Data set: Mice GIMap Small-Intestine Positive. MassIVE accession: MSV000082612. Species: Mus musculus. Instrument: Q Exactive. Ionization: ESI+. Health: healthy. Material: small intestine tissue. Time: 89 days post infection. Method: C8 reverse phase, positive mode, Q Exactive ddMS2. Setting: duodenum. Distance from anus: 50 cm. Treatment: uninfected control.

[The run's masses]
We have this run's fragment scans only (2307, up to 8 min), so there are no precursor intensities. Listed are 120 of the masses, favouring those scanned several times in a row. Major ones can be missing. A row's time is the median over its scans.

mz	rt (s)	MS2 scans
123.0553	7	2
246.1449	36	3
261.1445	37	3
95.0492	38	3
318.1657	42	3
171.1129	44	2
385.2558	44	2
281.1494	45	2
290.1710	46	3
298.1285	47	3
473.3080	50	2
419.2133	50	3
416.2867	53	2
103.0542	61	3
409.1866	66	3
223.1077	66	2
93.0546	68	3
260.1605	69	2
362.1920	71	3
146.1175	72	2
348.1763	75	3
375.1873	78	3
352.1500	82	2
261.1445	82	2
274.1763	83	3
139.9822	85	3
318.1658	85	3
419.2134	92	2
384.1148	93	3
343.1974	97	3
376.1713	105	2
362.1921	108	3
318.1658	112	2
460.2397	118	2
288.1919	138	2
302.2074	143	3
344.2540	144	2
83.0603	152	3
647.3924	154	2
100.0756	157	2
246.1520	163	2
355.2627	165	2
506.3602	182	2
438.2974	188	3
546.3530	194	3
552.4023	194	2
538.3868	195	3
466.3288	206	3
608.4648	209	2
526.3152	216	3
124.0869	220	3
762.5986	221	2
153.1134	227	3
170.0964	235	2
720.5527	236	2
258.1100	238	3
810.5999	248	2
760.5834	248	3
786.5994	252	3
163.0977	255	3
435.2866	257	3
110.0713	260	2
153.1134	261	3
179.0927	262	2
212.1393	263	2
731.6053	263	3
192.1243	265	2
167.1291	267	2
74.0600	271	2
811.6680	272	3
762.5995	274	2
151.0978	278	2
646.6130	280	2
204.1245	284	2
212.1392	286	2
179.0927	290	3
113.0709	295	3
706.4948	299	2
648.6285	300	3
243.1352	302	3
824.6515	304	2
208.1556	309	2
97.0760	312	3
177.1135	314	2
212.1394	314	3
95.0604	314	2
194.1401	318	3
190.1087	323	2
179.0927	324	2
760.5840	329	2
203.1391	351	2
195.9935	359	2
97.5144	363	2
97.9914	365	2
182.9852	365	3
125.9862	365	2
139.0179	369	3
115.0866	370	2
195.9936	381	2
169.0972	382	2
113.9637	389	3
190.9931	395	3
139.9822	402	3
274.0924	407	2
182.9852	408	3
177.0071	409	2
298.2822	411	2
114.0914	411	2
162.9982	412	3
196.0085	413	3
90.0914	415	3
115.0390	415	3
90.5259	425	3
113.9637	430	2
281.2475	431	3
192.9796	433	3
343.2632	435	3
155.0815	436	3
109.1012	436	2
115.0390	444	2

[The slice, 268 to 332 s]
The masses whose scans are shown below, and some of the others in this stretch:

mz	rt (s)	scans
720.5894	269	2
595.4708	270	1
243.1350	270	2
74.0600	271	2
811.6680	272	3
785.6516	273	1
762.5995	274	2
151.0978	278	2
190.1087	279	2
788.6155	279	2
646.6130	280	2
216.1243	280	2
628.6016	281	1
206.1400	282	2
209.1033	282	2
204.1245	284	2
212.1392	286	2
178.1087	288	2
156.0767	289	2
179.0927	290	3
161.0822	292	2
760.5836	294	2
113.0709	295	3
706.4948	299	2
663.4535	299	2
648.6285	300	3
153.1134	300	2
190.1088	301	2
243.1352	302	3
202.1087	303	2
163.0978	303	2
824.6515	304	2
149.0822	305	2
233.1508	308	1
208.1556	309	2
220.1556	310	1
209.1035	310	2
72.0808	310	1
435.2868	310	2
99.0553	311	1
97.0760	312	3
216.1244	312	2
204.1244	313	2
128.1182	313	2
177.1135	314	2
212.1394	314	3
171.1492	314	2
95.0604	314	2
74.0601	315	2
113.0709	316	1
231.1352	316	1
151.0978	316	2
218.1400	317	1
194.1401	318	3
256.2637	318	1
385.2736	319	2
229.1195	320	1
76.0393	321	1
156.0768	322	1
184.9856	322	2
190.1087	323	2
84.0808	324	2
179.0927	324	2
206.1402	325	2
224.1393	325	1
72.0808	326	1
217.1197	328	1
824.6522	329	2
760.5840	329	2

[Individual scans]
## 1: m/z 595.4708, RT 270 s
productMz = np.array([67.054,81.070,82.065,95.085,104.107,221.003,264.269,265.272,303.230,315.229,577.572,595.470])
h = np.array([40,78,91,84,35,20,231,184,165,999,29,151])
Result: Tentatively CCCCCC=CCC=CCCCCCCCC(=O)OC(C=CCC=CCCCCCC)CCCCCCC(=O)O or a related isomer (C37H64O4, [M+Na]+). Class: Fatty Acyls.
Peaks: m/z 595.470 precursor | m/z 315.229 C19H32NaO2+ | m/z 303.230 C18H32NaO2+ | m/z 95.085 C7H11+ | m/z 81.070 C6H9+ | m/z 67.054 C5H7+

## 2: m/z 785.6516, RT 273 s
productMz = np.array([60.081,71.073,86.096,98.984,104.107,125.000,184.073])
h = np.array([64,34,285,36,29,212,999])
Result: sphingomyelin; SM 40:2;O2; C45H89N2O6P; [M+H]+. Only the total of carbons and double bonds is known.
Peaks: m/z 184.073 C5H15NO4P+ | m/z 125.000 C2H6O4P+ | m/z 86.096 C5H12N+ | m/z 60.081 C3H10N+

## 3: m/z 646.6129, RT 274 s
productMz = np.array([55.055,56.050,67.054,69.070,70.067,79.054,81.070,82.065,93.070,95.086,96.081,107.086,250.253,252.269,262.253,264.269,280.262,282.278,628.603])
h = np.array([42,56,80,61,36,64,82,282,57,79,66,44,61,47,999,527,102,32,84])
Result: [M+H]+ of Cer 42:3;O2, C42H79NO3 (rule-based lipid annotation).
Peaks: m/z 628.603 C42H78NO2+ | m/z 280.262 C18H34NO+ | m/z 264.269 C18H34N+ | m/z 262.253 C18H32N+ | m/z 252.269 C17H34N+ | m/z 250.253 C17H32N+ | m/z 107.086 C8H11+ | m/z 96.081 C6H10N+ | m/z 95.086 C7H11+ | m/z 93.070 C7H9+ | m/z 82.065 C5H8N+ | m/z 81.070 C6H9+ | m/z 79.054 C6H7+ | m/z 69.070 C5H9+ | m/z 67.054 C5H7+ | m/z 56.050 C3H6N+ | m/z 55.055 C4H7+

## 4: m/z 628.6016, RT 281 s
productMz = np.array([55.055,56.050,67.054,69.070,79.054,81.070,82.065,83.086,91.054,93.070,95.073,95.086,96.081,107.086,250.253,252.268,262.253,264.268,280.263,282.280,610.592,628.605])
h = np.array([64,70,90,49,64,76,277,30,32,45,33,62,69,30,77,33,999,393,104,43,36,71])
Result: Appears at about the same time as scan 3, and together they fit one molecule, C42H79NO3, as [M+H]+ there and [M+H-H2O]+ here. Fragments are those of a ceramide. Mass fits Cer 42:3;O2, C42H79NO3, as [M+H-H2O]+.
Peaks: m/z 628.605 precursor | m/z 282.280 C18H36NO+ | m/z 280.263 C18H34NO+ | m/z 264.268 C18H34N+ | m/z 262.253 C18H32N+ | m/z 250.253 C17H32N+ | m/z 96.081 C6H10N+ | m/z 95.086 C7H11+ | m/z 93.070 C7H9+ | m/z 82.065 C5H8N+ | m/z 81.070 C6H9+ | m/z 79.054 C6H7+ | m/z 69.070 C5H9+ | m/z 67.054 C5H7+ | m/z 56.050 C3H6N+ | m/z 55.055 C4H7+

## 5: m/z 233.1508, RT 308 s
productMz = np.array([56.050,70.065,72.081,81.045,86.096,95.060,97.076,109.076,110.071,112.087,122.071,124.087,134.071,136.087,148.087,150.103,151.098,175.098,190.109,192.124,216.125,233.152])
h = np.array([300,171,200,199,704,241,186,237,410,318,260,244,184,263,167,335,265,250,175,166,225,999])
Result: Likely formula C11H16N6 ([M+H]+, ion C11H17N6+).
Chance of each structure for C11H16N6 [M+H]+: 0.15 Cc1nn(C)c(N2CCn3ccnc3C2)c1N | 0.03 Cc1nc(N)c(C)c(Nc2cc(C)n(C)n2)n1 | 0.82 other
Peaks: m/z 233.152 precursor | m/z 216.125 C11H14N5+ | m/z 192.124 C9H14N5+ | m/z 190.109 C9H12N5+ | m/z 175.098 C9H11N4+ | m/z 151.098 C7H11N4+ | m/z 150.103 C8H12N3+ | m/z 148.087 C8H10N3+ | m/z 136.087 C7H10N3+ | m/z 134.071 C7H8N3+ | m/z 124.087 C6H10N3+ | m/z 122.071 C6H8N3+ | m/z 112.087 C5H10N3+ | m/z 110.071 C5H8N3+ | m/z 109.076 C6H9N2+ | m/z 97.076 C5H9N2+ | m/z 95.060 C5H7N2+ | m/z 86.096 C5H12N+ | m/z 81.045 C4H5N2+ | m/z 72.081 C4H10N+ | m/z 70.065 C4H8N+ | m/z 56.050 C3H6N+

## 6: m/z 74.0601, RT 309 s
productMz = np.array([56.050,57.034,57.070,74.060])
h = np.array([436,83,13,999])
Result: Tentatively Aminoacetone, CC(=O)CN (C3H7NO, [M+H]+).
Chance of each structure for C3H7NO [M+H]+: 0.52 Aminoacetone, CC(=O)CN | 0.48 other
Peaks: m/z 74.060 precursor | m/z 57.034 C3H5O+ | m/z 56.050 C3H6N+

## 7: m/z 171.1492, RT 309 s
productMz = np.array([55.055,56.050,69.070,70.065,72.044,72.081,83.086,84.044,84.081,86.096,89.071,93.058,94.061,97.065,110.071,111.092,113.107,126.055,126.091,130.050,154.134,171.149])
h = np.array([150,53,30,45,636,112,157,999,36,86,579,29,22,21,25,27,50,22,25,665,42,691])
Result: Best ion formula, uncertain: C9H19N2O+.
Peaks: m/z 171.149 precursor | m/z 113.107 C6H13N2+ | m/z 89.071 C3H9N2O+ | m/z 86.096 C5H12N+ | m/z 84.044 C4H6NO+ | m/z 83.086 C6H11+ | m/z 72.081 C4H10N+ | m/z 72.044 C3H6NO+ | m/z 70.065 C4H8N+ | m/z 56.050 C3H6N+ | m/z 55.055 C4H7+

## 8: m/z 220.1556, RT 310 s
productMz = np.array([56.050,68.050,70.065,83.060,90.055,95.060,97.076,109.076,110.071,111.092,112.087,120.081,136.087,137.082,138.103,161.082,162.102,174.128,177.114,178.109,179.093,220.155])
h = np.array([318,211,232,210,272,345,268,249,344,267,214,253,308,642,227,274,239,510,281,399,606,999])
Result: Best ion formula, uncertain: C11H18N5+.
Peaks: m/z 220.155 precursor | m/z 178.109 C8H12N5+ | m/z 162.102 C9H12N3+ | m/z 161.082 C8H9N4+ | m/z 138.103 C7H12N3+ | m/z 137.082 C6H9N4+ | m/z 136.087 C7H10N3+ | m/z 120.081 C8H10N+ | m/z 112.087 C5H10N3+ | m/z 111.092 C6H11N2+ | m/z 110.071 C5H8N3+ | m/z 109.076 C6H9N2+ | m/z 97.076 C5H9N2+ | m/z 95.060 C5H7N2+ | m/z 83.060 C4H7N2+ | m/z 70.065 C4H8N+ | m/z 68.050 C4H6N+ | m/z 56.050 C3H6N+

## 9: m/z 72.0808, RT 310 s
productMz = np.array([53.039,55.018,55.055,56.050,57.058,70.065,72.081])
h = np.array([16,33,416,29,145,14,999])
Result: Likely formula C4H9N ([M+H]+, ion C4H10N+).
Chance of each structure: 0.24 Pyrrolidine, C1CCNC1 as [M+H]+ | 0.05 1-amino-2-methylpropan-2-ol, CC(C)(O)CN as [M+H-H2O]+ | 0.71 other
Peaks: m/z 72.081 precursor | m/z 56.050 C3H6N+ | m/z 55.055 C4H7+

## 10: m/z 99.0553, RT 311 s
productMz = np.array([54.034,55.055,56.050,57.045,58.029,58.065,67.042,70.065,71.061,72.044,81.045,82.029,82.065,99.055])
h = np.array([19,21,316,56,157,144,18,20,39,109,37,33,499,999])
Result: Ion formula C4H7N2O+; adduct and structure open.

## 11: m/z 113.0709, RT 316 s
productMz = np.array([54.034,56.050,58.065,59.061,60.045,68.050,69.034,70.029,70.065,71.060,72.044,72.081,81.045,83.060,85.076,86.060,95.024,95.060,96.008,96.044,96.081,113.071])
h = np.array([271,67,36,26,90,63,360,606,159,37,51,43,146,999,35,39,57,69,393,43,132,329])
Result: Likely formula C5H8N2O ([M+H]+, ion C5H9N2O+).
Chance of each structure for C5H8N2O [M+H]+: 0.13 2H-pyrimidin-1-ylmethanol, OCN1C=CC=NC1 | 0.87 other
Peaks: m/z 113.071 precursor | m/z 96.044 C5H6NO+ | m/z 95.060 C5H7N2+ | m/z 83.060 C4H7N2+ | m/z 81.045 C4H5N2+ | m/z 72.044 C3H6NO+ | m/z 70.065 C4H8N+ | m/z 70.029 C3H4NO+ | m/z 69.034 C4H5O+ | m/z 68.050 C4H6N+ | m/z 60.045 C2H6NO+ | m/z 56.050 C3H6N+ | m/z 54.034 C3H4N+

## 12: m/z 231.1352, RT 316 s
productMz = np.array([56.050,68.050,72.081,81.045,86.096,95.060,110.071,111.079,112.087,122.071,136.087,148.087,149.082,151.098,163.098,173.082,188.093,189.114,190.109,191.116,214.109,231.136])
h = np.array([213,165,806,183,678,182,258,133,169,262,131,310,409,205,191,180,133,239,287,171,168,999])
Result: Best ion formula, uncertain: C11H15N6+. A better scan would help confirm this.
Peaks: m/z 231.136 precursor | m/z 214.109 C11H12N5+ | m/z 191.116 C9H13N5+• | m/z 190.109 C9H12N5+ | m/z 189.114 C10H13N4+ | m/z 188.093 C9H10N5+ | m/z 173.082 C9H9N4+ | m/z 163.098 C8H11N4+ | m/z 151.098 C7H11N4+ | m/z 149.082 C7H9N4+ | m/z 148.087 C8H10N3+ | m/z 136.087 C7H10N3+ | m/z 122.071 C6H8N3+ | m/z 112.087 C5H10N3+ | m/z 110.071 C5H8N3+ | m/z 95.060 C5H7N2+ | m/z 86.096 C5H12N+ | m/z 81.045 C4H5N2+ | m/z 72.081 C4H10N+ | m/z 68.050 C4H6N+ | m/z 56.050 C3H6N+

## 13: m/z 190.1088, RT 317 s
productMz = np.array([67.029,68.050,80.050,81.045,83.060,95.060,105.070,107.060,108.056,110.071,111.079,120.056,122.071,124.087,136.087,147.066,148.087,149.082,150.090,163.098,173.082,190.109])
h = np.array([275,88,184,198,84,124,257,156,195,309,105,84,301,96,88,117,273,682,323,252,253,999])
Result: Ion formula C9H12N5+; adduct and structure open. A better scan would help confirm this.
Peaks: m/z 190.109 precursor | m/z 173.082 C9H9N4+ | m/z 163.098 C8H11N4+ | m/z 150.090 C7H10N4+• | m/z 149.082 C7H9N4+ | m/z 148.087 C8H10N3+ | m/z 147.066 C7H7N4+ | m/z 136.087 C7H10N3+ | m/z 124.087 C6H10N3+ | m/z 122.071 C6H8N3+ | m/z 120.056 C6H6N3+ | m/z 110.071 C5H8N3+ | m/z 108.056 C5H6N3+ | m/z 107.060 C6H7N2+ | m/z 95.060 C5H7N2+ | m/z 83.060 C4H7N2+ | m/z 81.045 C4H5N2+ | m/z 80.050 C5H6N+ | m/z 68.050 C4H6N+ | m/z 67.029 C3H3N2+

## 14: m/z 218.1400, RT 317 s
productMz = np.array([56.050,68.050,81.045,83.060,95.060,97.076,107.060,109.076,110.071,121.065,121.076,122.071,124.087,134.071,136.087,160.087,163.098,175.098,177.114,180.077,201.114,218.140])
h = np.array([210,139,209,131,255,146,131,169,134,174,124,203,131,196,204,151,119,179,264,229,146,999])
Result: Ion formula C11H16N5+; adduct and structure open. A better scan would help confirm this.
Peaks: m/z 218.140 precursor | m/z 201.114 C11H13N4+ | m/z 175.098 C9H11N4+ | m/z 163.098 C8H11N4+ | m/z 160.087 C9H10N3+ | m/z 136.087 C7H10N3+ | m/z 134.071 C7H8N3+ | m/z 124.087 C6H10N3+ | m/z 122.071 C6H8N3+ | m/z 121.076 C7H9N2+ | m/z 110.071 C5H8N3+ | m/z 109.076 C6H9N2+ | m/z 107.060 C6H7N2+ | m/z 97.076 C5H9N2+ | m/z 95.060 C5H7N2+ | m/z 83.060 C4H7N2+ | m/z 81.045 C4H5N2+ | m/z 68.050 C4H6N+ | m/z 56.050 C3H6N+

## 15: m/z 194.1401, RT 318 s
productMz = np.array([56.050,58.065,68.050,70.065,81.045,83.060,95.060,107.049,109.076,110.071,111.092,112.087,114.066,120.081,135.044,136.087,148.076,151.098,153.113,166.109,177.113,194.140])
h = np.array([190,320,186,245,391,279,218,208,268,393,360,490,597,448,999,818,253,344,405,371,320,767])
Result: Best ion formula, uncertain: C9H16N5+.
Peaks: m/z 194.140 precursor | m/z 166.109 C7H12N5+ | m/z 153.113 C7H13N4+ | m/z 151.098 C7H11N4+ | m/z 136.087 C7H10N3+ | m/z 112.087 C5H10N3+ | m/z 111.092 C6H11N2+ | m/z 110.071 C5H8N3+ | m/z 109.076 C6H9N2+ | m/z 95.060 C5H7N2+ | m/z 83.060 C4H7N2+ | m/z 81.045 C4H5N2+ | m/z 70.065 C4H8N+ | m/z 68.050 C4H6N+ | m/z 58.065 C3H8N+ | m/z 56.050 C3H6N+

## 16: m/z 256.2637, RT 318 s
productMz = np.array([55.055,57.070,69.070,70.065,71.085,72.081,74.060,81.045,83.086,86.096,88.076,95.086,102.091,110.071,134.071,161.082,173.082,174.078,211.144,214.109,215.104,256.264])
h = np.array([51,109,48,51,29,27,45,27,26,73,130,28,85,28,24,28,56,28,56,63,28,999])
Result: Ion formula C16H34NO+; adduct and structure open.
Chance of each structure for C16H33NO [M+H]+: 0.28 Palmitamide, CCCCCCCCCCCCCCCC(N)=O | 0.72 other
Peaks: m/z 256.264 precursor | m/z 102.091 C5H12NO+ | m/z 95.086 C7H11+ | m/z 88.076 C4H10NO+ | m/z 86.096 C5H12N+ | m/z 83.086 C6H11+ | m/z 74.060 C3H8NO+ | m/z 72.081 C4H10N+ | m/z 71.085 C5H11+ | m/z 70.065 C4H8N+ | m/z 69.070 C5H9+ | m/z 57.070 C4H9+ | m/z 55.055 C4H7+

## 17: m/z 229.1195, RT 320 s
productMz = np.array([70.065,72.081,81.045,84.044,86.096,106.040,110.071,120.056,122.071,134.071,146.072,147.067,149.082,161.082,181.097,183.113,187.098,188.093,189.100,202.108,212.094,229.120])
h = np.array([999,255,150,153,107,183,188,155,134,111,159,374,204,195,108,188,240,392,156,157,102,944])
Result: Best ion formula, uncertain: C11H13N6+.
Peaks: m/z 229.120 precursor | m/z 212.094 C11H10N5+ | m/z 202.108 C10H12N5+ | m/z 189.100 C9H11N5+• | m/z 188.093 C9H10N5+ | m/z 187.098 C10H11N4+ | m/z 161.082 C8H9N4+ | m/z 149.082 C7H9N4+ | m/z 147.067 C7H7N4+ | m/z 146.072 C8H8N3+ | m/z 134.071 C7H8N3+ | m/z 122.071 C6H8N3+ | m/z 120.056 C6H6N3+ | m/z 110.071 C5H8N3+ | m/z 106.040 C5H4N3+ | m/z 81.045 C4H5N2+ | m/z 70.065 C4H8N+

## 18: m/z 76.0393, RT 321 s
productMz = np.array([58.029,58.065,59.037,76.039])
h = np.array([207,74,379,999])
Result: Likely formula C2H5NO2 ([M+H]+, ion C2H6NO2+).
Chance of each structure for C2H5NO2 [M+H]+: 0.22 aci-nitroethane, CC=[N+]([O-])O | 0.11 Acetohydroxamic acid, CC(=O)NO | 0.04 N-hydroxy-N-methylformamide, CN(O)C=O | 0.03 N-methoxymethanimine oxide, C=[N+]([O-])OC | 0.60 other
Peaks: m/z 76.039 precursor | m/z 58.029 C2H4NO+

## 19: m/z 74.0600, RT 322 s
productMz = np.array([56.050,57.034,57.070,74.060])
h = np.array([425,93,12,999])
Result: Tentatively Aminoacetone, CC(=O)CN (C3H7NO, [M+H]+).
Chance of each structure for C3H7NO [M+H]+: 0.52 Aminoacetone, CC(=O)CN | 0.48 other
Peaks: m/z 74.060 precursor | m/z 57.034 C3H5O+ | m/z 56.050 C3H6N+

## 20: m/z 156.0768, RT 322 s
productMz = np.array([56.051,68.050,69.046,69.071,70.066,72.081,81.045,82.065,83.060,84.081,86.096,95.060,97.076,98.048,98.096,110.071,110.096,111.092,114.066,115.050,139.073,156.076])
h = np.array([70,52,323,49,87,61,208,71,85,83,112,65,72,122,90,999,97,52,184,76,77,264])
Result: [M+H]+ of C6H9N3O2, probably histidine, NC(Cc1c[nH]cn1)C(=O)O.
Chance of each structure for C6H9N3O2 [M+H]+: 0.72 histidine, NC(Cc1c[nH]cn1)C(=O)O | 0.28 other
Peaks: m/z 156.076 precursor | m/z 115.050 C4H7N2O2+ | m/z 114.066 C4H8N3O+ | m/z 110.071 C5H8N3+ histidine immonium | m/z 97.076 C5H9N2+ | m/z 95.060 C5H7N2+ | m/z 84.081 C5H10N+ | m/z 83.060 C4H7N2+ (*Cc1c[nH]cn1) | m/z 82.065 C5H8N+ | m/z 81.045 C4H5N2+ (*Cc1c[nH]cn1) | m/z 72.081 C4H10N+ | m/z 70.066 C4H8N+ | m/z 69.071 C5H9+ | m/z 69.046 C3H5N2+ | m/z 68.050 C4H6N+

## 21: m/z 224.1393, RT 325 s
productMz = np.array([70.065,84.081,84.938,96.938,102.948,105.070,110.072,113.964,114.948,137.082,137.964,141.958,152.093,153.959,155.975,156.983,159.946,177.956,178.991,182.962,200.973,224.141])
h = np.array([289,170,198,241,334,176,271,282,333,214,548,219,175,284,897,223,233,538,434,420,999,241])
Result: Best ion formula, uncertain: C11H18N3O2+. The call may need more than this one scan. Some main peaks are unassigned, so the spectrum may be mixed.

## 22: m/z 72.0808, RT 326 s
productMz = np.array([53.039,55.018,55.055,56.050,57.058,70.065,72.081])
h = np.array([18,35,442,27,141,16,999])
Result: Ion formula C4H10N+; adduct and structure open.
Peaks: m/z 72.081 precursor | m/z 56.050 C3H6N+ | m/z 55.055 C4H7+

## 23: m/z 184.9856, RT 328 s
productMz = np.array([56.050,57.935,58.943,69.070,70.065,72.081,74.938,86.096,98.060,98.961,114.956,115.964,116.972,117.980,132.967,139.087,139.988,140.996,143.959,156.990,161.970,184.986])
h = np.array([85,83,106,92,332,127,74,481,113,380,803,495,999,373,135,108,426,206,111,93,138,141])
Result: Likely inorganic or metal-containing ion.

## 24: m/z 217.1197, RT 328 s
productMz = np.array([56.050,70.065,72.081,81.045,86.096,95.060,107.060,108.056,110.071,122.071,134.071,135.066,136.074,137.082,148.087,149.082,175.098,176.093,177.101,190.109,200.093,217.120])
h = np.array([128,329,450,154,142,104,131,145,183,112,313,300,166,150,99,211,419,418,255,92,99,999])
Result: Best ion formula, uncertain: C10H13N6+.
Peaks: m/z 217.120 precursor | m/z 200.093 C10H10N5+ | m/z 190.109 C9H12N5+ | m/z 177.101 C8H11N5+• | m/z 176.093 C8H10N5+ | m/z 175.098 C9H11N4+ | m/z 149.082 C7H9N4+ | m/z 148.087 C8H10N3+ | m/z 137.082 C6H9N4+ | m/z 136.074 C6H8N4+• | m/z 135.066 C6H7N4+ | m/z 134.071 C7H8N3+ | m/z 122.071 C6H8N3+ | m/z 110.071 C5H8N3+ | m/z 108.056 C5H6N3+ | m/z 107.060 C6H7N2+ | m/z 95.060 C5H7N2+ | m/z 81.045 C4H5N2+ | m/z 72.081 C4H10N+ | m/z 70.065 C4H8N+ | m/z 56.050 C3H6N+

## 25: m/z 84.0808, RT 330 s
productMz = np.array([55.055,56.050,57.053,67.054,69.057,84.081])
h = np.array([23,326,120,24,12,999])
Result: Likely formula C5H9N ([M+H]+, ion C5H10N+).
Peaks: m/z 84.081 precursor | m/z 67.054 C5H7+ | m/z 56.050 C3H6N+ | m/z 55.055 C4H7+

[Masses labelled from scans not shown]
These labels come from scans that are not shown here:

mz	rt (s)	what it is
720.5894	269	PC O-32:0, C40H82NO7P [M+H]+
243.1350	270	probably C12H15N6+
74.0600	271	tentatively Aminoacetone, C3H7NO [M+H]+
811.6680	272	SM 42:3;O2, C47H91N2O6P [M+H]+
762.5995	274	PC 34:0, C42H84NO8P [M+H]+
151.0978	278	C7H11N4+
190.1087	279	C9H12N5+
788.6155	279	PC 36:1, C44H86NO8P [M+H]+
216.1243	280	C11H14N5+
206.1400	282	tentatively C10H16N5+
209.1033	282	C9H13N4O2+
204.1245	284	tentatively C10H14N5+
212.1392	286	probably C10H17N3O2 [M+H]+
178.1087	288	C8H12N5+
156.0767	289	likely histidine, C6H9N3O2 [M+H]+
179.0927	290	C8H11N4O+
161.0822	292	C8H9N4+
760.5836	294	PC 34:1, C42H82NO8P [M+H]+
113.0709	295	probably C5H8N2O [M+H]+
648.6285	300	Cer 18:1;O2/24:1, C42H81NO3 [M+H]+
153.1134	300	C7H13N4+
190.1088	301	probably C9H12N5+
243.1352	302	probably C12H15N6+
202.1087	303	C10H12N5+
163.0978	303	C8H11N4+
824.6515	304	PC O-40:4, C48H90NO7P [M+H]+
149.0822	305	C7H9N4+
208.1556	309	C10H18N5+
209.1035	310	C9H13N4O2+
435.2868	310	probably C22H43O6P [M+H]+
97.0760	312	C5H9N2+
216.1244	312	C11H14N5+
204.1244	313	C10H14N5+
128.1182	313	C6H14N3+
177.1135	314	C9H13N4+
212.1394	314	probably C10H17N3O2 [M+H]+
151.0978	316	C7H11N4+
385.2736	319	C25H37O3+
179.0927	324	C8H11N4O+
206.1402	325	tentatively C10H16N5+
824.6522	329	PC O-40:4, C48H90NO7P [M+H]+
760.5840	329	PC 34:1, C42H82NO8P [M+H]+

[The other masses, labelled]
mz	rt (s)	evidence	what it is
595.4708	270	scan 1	tentatively CCCCCC=CCC=CCCCCCCCC(=O)OC(C=CCC=CCCCCCC)CCCCCCC(=O)O or an isomer, C37H64O4 [M+Na]+
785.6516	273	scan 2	SM 40:2;O2, C45H89N2O6P [M+H]+
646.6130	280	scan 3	Cer 42:3;O2, C42H79NO3 [M+H]+
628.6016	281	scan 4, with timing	probably [M+H-H2O]+ of the molecule that gives 646.6130 (Cer 42:3;O2)
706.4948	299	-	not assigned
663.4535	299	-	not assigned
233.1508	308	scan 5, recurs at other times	probably C11H16N6 [M+H]+ (perhaps background, or a peak's tail)
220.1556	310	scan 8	tentatively C11H18N5+
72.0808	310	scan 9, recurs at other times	probably C4H9N [M+H]+ (perhaps background, or a peak's tail)
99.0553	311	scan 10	probably C4H7N2O+
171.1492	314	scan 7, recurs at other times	tentatively C9H19N2O+ (perhaps background, or a peak's tail)
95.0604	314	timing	probably [M+H-H2O]+ of the molecule that gives 113.0709 (C5H8N2O)
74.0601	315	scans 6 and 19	tentatively Aminoacetone, C3H7NO [M+H]+
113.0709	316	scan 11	probably C5H8N2O [M+H]+
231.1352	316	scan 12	tentatively C11H15N6+
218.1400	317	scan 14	probably C11H16N5+
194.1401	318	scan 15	tentatively C9H16N5+
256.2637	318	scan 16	C16H34NO+
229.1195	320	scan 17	tentatively C11H13N6+
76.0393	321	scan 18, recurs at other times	probably C2H5NO2 [M+H]+ (perhaps background, or a peak's tail)
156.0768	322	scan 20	likely histidine, C6H9N3O2 [M+H]+
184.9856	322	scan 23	probably an inorganic or metal-containing ion
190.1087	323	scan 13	probably C9H12N5+
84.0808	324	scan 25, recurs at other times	probably C5H9N [M+H]+ (perhaps background, or a peak's tail)
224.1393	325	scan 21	tentatively C11H18N3O2+ (the spectrum may be mixed)
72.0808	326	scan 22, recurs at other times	C4H10N+ (perhaps background, or a peak's tail)
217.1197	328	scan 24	tentatively C10H13N6+

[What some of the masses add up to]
- At 280 s, 2 masses probably come from one molecule, Cer 42:3;O2 (C42H79NO3): 646.6130 [M+H]+ and 628.6016 [M+H-H2O]+.
- At 316 s, 2 masses probably come from one molecule, C5H8N2O: 113.0709 [M+H]+ and 95.0604 [M+H-H2O]+.